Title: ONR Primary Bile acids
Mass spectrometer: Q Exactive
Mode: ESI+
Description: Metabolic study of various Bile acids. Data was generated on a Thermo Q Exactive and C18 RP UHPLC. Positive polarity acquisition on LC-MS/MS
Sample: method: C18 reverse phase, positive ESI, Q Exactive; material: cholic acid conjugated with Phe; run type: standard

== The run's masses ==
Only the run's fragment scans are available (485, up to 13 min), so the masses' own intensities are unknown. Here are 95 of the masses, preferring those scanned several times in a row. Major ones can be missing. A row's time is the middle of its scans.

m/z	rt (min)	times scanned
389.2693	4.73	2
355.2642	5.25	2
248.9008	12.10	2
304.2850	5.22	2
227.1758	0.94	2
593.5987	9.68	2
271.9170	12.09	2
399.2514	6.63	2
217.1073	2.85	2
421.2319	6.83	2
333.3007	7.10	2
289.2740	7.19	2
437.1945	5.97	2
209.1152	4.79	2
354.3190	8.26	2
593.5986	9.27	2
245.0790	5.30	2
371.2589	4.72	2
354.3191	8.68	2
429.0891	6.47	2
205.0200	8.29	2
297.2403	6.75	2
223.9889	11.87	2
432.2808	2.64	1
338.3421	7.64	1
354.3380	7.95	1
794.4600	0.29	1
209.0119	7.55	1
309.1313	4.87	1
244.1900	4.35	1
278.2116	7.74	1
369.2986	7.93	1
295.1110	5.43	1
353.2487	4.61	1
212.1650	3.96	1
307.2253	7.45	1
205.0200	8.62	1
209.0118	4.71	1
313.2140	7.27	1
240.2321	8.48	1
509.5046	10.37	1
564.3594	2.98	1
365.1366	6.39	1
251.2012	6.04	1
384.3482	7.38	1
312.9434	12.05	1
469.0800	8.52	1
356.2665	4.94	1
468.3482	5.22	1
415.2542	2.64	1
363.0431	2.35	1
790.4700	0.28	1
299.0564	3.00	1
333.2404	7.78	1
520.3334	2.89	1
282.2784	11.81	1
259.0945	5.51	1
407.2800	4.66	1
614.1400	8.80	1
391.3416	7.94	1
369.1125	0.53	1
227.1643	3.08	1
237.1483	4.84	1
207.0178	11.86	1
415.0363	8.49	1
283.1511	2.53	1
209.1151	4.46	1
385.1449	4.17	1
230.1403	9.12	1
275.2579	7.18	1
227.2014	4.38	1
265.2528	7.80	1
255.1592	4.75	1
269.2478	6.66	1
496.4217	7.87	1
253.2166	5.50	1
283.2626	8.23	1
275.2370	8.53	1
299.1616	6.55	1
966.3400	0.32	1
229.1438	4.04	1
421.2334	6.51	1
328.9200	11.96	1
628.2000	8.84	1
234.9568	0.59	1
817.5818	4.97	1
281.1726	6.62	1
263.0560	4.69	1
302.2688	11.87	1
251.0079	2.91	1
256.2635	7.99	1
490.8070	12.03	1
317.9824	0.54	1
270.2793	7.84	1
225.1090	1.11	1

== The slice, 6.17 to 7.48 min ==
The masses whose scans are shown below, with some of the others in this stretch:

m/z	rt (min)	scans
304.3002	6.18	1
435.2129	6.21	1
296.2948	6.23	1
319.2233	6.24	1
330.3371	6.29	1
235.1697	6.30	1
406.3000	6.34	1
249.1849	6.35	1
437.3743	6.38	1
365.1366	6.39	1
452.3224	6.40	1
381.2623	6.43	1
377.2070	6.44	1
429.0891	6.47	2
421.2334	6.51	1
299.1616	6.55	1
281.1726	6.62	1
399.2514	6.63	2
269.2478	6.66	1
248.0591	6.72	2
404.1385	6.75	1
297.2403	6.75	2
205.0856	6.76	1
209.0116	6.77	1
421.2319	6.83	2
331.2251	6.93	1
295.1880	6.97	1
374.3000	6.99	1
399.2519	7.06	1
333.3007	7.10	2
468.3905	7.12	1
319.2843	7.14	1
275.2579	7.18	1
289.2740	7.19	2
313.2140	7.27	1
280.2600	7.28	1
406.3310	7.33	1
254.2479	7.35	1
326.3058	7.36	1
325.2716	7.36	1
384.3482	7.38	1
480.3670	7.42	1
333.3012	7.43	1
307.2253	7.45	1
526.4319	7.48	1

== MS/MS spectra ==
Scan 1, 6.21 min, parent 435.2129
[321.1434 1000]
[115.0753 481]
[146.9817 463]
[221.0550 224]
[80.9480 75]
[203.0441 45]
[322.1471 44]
Ion C18H37NaO8P+, likely [M+Na]+ of C18H37O8P; structure open.
Structure candidates for C18H37O8P [M+Na]+, most likely first: 11% bis(2-butoxyethyl) 2-(4-oxobutoxy)ethyl phosphate, CCCCOCCOP(=O)(OCCOCCCC)OCCOCCCC=O; 8% CCCCOCCOP(=O)(OCCOCCCC)OCCOC(=O)CCC (in silico); 3% CCCCOCCOP(=O)(OCCOCCCC)OCCOC(=O)C(C)C (in silico); 78% other
Fragment ions: 115.0753 C6H11O2+; 146.9817 C2H5NaO4P+; 203.0441 C6H13NaO4P+; 221.0550 C6H15NaO5P+; 321.1434 C12H27NaO6P+ (C6H10O2 lost)

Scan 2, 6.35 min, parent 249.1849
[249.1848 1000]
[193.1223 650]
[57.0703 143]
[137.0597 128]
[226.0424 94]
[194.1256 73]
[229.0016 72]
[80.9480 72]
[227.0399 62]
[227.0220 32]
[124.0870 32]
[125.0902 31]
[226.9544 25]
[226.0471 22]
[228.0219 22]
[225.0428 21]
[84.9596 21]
Neutral losses: C4H8 to 193.1223. By mass alone: 57.0703 C4H9+. Tentative formulas, best first: C16H25O2+, score 0.13.

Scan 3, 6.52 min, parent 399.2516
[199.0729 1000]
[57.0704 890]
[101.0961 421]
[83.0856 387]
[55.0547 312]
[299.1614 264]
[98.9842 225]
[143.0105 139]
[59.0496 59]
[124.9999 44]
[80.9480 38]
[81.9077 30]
[M+H]+ of C18H39O7P: Tri(butoxyethyl)phosphate, CCCCOCCOP(=O)(OCCOCCCC)OCCOCCCC.
Structure candidates for C18H39O7P [M+H]+, most likely first: 96% Tri(butoxyethyl)phosphate, CCCCOCCOP(=O)(OCCOCCCC)OCCOCCCC; 4% other
Fragment ions: 55.0547 C4H7+; 57.0704 C4H9+; 59.0496 C3H7O+; 83.0856 C6H11+; 98.9842 H4O4P+; 101.0961 C6H13O+; 124.9999 C2H6O4P+; 143.0105 C2H8O5P+; 199.0729 C6H16O5P+; 299.1614 C12H28O6P+ (C6H12O lost)

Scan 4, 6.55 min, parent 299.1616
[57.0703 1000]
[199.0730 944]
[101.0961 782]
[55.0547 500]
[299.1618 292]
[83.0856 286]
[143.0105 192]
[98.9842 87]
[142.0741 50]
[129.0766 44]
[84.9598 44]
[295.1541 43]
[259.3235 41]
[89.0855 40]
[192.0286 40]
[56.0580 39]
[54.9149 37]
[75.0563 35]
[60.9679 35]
Putatively Bis(2-butoxyethyl) hydrogen phosphate (C12H27O6P, [M+H]+): OP(=O)(OCCOCCCC)OCCOCCCC.
Fragment ions: 55.0547 C4H7+; 57.0703 C4H9+; 83.0856 C6H11+; 98.9842 H4O4P+; 101.0961 C6H13O+ (C6H15O5P lost); 143.0105 C2H8O5P+ (C10H20O lost); 199.0730 C6H16O5P+ (C6H12O lost); 299.1618 precursor

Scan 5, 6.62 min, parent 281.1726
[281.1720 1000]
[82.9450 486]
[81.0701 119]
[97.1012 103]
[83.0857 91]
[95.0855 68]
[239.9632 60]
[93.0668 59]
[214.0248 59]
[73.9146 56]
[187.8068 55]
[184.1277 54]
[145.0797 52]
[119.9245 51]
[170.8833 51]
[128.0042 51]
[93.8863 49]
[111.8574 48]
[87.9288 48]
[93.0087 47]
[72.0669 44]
By mass alone: 97.1012 C7H13+, 95.0855 C7H11+, 83.0857 C6H11+, 81.0701 C6H9+.

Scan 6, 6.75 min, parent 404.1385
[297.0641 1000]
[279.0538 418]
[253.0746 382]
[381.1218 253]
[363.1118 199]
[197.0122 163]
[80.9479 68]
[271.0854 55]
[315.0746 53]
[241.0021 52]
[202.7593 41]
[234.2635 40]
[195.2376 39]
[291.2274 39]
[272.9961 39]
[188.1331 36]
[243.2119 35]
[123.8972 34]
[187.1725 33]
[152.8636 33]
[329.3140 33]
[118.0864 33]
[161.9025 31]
No confident match or formula.

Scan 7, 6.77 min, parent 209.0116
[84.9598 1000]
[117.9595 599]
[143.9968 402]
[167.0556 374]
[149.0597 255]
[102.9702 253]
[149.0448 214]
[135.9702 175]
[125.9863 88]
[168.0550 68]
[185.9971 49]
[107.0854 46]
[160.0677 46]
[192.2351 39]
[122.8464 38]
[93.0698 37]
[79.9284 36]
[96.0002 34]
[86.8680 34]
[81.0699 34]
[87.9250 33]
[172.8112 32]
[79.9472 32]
Likely inorganic or metal-containing ion.

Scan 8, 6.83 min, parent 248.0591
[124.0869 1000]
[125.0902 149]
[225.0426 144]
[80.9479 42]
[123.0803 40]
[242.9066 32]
Tentative formulas, best first: C12H11ClN3O+, score 0.15.

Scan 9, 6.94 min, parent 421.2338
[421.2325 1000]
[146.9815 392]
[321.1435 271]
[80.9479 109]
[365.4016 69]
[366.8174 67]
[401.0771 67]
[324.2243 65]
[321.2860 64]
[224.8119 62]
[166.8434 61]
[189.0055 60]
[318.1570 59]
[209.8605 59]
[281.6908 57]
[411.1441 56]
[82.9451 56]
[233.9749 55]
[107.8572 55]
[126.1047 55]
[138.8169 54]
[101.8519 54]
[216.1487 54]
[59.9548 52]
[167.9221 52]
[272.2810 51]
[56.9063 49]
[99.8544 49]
[M+Na]+ of C18H39O7P; best candidate, uncertain: Tri(butoxyethyl)phosphate, CCCCOCCOP(=O)(OCCOCCCC)OCCOCCCC.

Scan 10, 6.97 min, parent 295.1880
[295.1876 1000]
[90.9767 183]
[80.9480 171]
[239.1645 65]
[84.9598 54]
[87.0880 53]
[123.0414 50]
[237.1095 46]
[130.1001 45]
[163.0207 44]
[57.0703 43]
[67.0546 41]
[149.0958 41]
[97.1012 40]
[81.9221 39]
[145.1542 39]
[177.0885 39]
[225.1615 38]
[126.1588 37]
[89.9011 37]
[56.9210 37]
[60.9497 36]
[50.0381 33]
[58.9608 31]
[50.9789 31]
By mass alone: 97.1012 C7H13+, 67.0546 C5H7+, 57.0703 C4H9+.

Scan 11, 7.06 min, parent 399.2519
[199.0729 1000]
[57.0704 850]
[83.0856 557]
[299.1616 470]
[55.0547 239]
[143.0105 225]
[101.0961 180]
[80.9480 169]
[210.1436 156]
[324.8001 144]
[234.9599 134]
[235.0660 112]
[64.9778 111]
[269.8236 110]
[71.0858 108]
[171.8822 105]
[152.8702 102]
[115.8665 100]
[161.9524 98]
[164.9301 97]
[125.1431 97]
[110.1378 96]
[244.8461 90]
[M+H]+ of C18H39O7P: Tri(butoxyethyl)phosphate, CCCCOCCOP(=O)(OCCOCCCC)OCCOCCCC.
Structure candidates for C18H39O7P [M+H]+, most likely first: 91% Tri(butoxyethyl)phosphate, CCCCOCCOP(=O)(OCCOCCCC)OCCOCCCC; 9% other
Fragment ions: 55.0547 C4H7+; 57.0704 C4H9+; 71.0858 C5H11+; 83.0856 C6H11+; 101.0961 C6H13O+; 143.0105 C2H8O5P+; 199.0729 C6H16O5P+; 299.1616 C12H28O6P+ (C6H12O lost)

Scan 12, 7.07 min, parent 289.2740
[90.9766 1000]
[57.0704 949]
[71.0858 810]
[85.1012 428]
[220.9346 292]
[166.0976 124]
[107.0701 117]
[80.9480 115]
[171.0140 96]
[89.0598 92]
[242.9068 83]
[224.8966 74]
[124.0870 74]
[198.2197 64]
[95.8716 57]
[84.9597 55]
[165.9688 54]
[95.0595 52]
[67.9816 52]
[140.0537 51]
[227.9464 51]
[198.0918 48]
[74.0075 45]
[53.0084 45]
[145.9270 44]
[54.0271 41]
Ion formula probably C17H37O3+. The call may need more than this one scan.
Fragment ions: 57.0704 C4H9+; 71.0858 C5H11+; 85.1012 C6H13+; 107.0701 C4H11O3+ (C13H26 lost)

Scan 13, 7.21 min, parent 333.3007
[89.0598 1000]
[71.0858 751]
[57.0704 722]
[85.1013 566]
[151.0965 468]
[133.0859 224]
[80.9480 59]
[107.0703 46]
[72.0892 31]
[M+H]+ of C19H40O4; a weak lead is 2-[2-(2-tridecoxyethoxy)ethoxy]ethanol, CCCCCCCCCCCCCOCCOCCOCCO or something close to it.
Fragment ions: 57.0704 C4H9+; 71.0858 C5H11+; 85.1013 C6H13+; 107.0703 C4H11O3+; 151.0965 C6H15O4+ (C13H26 lost)

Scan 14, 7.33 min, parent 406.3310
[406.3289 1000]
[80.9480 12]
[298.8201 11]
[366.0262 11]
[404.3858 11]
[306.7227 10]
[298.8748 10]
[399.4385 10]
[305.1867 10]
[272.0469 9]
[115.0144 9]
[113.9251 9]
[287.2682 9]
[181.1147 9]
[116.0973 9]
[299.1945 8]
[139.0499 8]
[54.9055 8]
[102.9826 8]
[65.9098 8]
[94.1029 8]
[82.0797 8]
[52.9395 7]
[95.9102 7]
Ion formula probably C23H45NNaO3+. This ion alone may not settle the call.

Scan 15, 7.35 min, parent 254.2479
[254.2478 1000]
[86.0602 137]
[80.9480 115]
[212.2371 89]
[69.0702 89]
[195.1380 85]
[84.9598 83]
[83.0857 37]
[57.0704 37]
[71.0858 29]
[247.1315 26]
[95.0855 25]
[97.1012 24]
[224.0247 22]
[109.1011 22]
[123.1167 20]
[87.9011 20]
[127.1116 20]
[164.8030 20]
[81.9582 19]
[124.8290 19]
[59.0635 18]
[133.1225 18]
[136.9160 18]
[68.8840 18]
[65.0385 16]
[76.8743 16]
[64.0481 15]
Ion C16H32NO+, likely [M+H]+ of C16H31NO; structure open.
Fragment ions: 57.0704 C4H9+ (C12H23NO lost); 65.0385 C5H5+; 69.0702 C5H9+ (C11H23NO lost); 71.0858 C5H11+ (C11H21NO lost); 83.0857 C6H11+ (C10H21NO lost); 86.0602 C4H8NO+ (C12H24 lost); 95.0855 C7H11+ (C9H21NO lost); 97.1012 C7H13+ (C9H19NO lost); 109.1011 C8H13+ (C8H19NO lost); 123.1167 C9H15+ (C7H17NO lost); 127.1116 C8H15O+ (C8H17N lost); 212.2371 C14H30N+ (C2H2O lost); 254.2478 precursor

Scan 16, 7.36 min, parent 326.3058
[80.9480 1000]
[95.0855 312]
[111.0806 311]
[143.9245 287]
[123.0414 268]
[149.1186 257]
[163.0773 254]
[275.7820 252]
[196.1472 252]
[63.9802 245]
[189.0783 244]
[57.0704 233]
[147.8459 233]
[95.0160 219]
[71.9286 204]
The ion is C20H40NO2+.

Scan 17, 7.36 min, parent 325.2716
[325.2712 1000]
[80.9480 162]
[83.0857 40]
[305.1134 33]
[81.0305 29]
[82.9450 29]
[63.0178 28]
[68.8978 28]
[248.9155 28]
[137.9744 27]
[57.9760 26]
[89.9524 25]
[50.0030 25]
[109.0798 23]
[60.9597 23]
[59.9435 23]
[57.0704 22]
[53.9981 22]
By mass alone: 83.0857 C6H11+, 57.0704 C4H9+.

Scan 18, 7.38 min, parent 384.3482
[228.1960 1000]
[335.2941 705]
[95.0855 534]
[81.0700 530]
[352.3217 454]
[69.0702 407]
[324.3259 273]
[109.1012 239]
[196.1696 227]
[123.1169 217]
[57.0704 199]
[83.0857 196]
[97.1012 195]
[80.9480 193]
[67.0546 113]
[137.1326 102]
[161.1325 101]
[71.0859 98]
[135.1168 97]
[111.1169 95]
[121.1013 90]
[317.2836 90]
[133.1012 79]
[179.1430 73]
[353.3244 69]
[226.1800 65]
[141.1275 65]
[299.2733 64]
Ion C23H46NO3+, likely [M+H]+ of C23H45NO3; structure open.
Fragment ions: 57.0704 C4H9+; 67.0546 C5H7+; 69.0702 C5H9+; 71.0859 C5H11+; 81.0700 C6H9+; 83.0857 C6H11+; 95.0855 C7H11+; 97.1012 C7H13+; 109.1012 C8H13+; 111.1169 C8H15+; 121.1013 C9H13+; 123.1169 C9H15+; 133.1012 C10H13+; 135.1168 C10H15+; 137.1326 C10H17+; 141.1275 C9H17O+; 161.1325 C12H17+; 179.1430 C12H19O+; 196.1696 C12H22NO+ (C11H24O2 lost); 226.1800 C13H24NO2+ (C10H22O lost); 228.1960 C13H26NO2+ (C10H20O lost); 299.2733 C22H35+; 317.2836 C22H37O+; 324.3259 C21H42NO+ (C2H4O2 lost); 335.2941 C22H39O2+; 352.3217 C22H42NO2+ (CH4O lost)

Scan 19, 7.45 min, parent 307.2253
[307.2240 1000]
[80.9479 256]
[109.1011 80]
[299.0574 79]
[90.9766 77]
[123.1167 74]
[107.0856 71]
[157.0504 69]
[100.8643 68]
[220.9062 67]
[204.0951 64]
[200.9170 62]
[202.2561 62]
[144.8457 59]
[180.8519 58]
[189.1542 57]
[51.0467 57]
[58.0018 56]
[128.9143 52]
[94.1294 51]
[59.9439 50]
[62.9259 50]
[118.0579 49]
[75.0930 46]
By mass alone: 123.1167 C9H15+, 109.1011 C8H13+, 107.0856 C8H11+.

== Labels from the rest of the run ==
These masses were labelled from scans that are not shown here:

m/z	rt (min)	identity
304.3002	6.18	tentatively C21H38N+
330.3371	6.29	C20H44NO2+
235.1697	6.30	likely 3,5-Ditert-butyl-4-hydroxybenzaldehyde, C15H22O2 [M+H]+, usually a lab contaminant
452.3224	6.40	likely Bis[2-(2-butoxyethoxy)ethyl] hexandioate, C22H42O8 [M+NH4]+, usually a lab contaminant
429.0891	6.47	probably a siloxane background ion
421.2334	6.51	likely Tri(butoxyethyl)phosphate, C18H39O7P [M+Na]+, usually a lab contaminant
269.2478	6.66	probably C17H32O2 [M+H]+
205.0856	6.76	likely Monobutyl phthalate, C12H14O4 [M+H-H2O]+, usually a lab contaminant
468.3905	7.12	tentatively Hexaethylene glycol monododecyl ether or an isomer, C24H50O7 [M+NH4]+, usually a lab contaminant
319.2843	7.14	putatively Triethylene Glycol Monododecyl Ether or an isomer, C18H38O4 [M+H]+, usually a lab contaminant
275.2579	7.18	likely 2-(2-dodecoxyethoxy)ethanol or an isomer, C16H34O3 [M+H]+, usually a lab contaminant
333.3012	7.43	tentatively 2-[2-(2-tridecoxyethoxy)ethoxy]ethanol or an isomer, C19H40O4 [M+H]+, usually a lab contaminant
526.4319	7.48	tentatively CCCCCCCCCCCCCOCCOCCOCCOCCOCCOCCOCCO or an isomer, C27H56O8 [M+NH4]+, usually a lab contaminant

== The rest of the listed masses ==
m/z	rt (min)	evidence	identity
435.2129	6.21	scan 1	probably C18H37O8P [M+Na]+
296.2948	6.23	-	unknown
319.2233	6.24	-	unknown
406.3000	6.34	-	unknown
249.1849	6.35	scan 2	unknown
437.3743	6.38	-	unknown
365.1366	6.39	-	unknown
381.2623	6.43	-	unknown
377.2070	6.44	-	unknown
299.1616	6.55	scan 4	putatively Bis(2-butoxyethyl) hydrogen phosphate, C12H27O6P [M+H]+, usually a lab contaminant
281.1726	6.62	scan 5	unknown
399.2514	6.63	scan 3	Tri(butoxyethyl)phosphate, C18H39O7P [M+H]+, usually a lab contaminant
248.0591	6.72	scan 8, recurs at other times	unknown (perhaps background, or a peak's tail)
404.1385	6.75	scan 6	unknown
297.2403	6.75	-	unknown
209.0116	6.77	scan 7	probably an inorganic or metal-containing ion
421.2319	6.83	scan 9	tentatively Tri(butoxyethyl)phosphate, C18H39O7P [M+Na]+, usually a lab contaminant
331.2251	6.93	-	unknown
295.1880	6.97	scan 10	unknown
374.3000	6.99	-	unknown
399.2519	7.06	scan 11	Tri(butoxyethyl)phosphate, C18H39O7P [M+H]+, usually a lab contaminant
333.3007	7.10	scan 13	tentatively 2-[2-(2-tridecoxyethoxy)ethoxy]ethanol or an isomer, C19H40O4 [M+H]+, usually a lab contaminant
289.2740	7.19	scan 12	tentatively C17H37O3+
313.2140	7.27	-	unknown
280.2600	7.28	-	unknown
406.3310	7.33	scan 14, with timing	probably [M+Na]+ of the molecule that gives 384.3482 (C23H45NO3)
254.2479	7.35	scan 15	probably C16H31NO [M+H]+
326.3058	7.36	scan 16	probably C20H40NO2+
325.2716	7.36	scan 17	unknown
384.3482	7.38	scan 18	probably C23H45NO3 [M+H]+
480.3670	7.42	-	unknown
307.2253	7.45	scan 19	unknown

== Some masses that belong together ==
- At 7.38 min, 2 masses probably come from one molecule, C23H45NO3: 384.3482 [M+H]+ and 406.3310 [M+Na]+.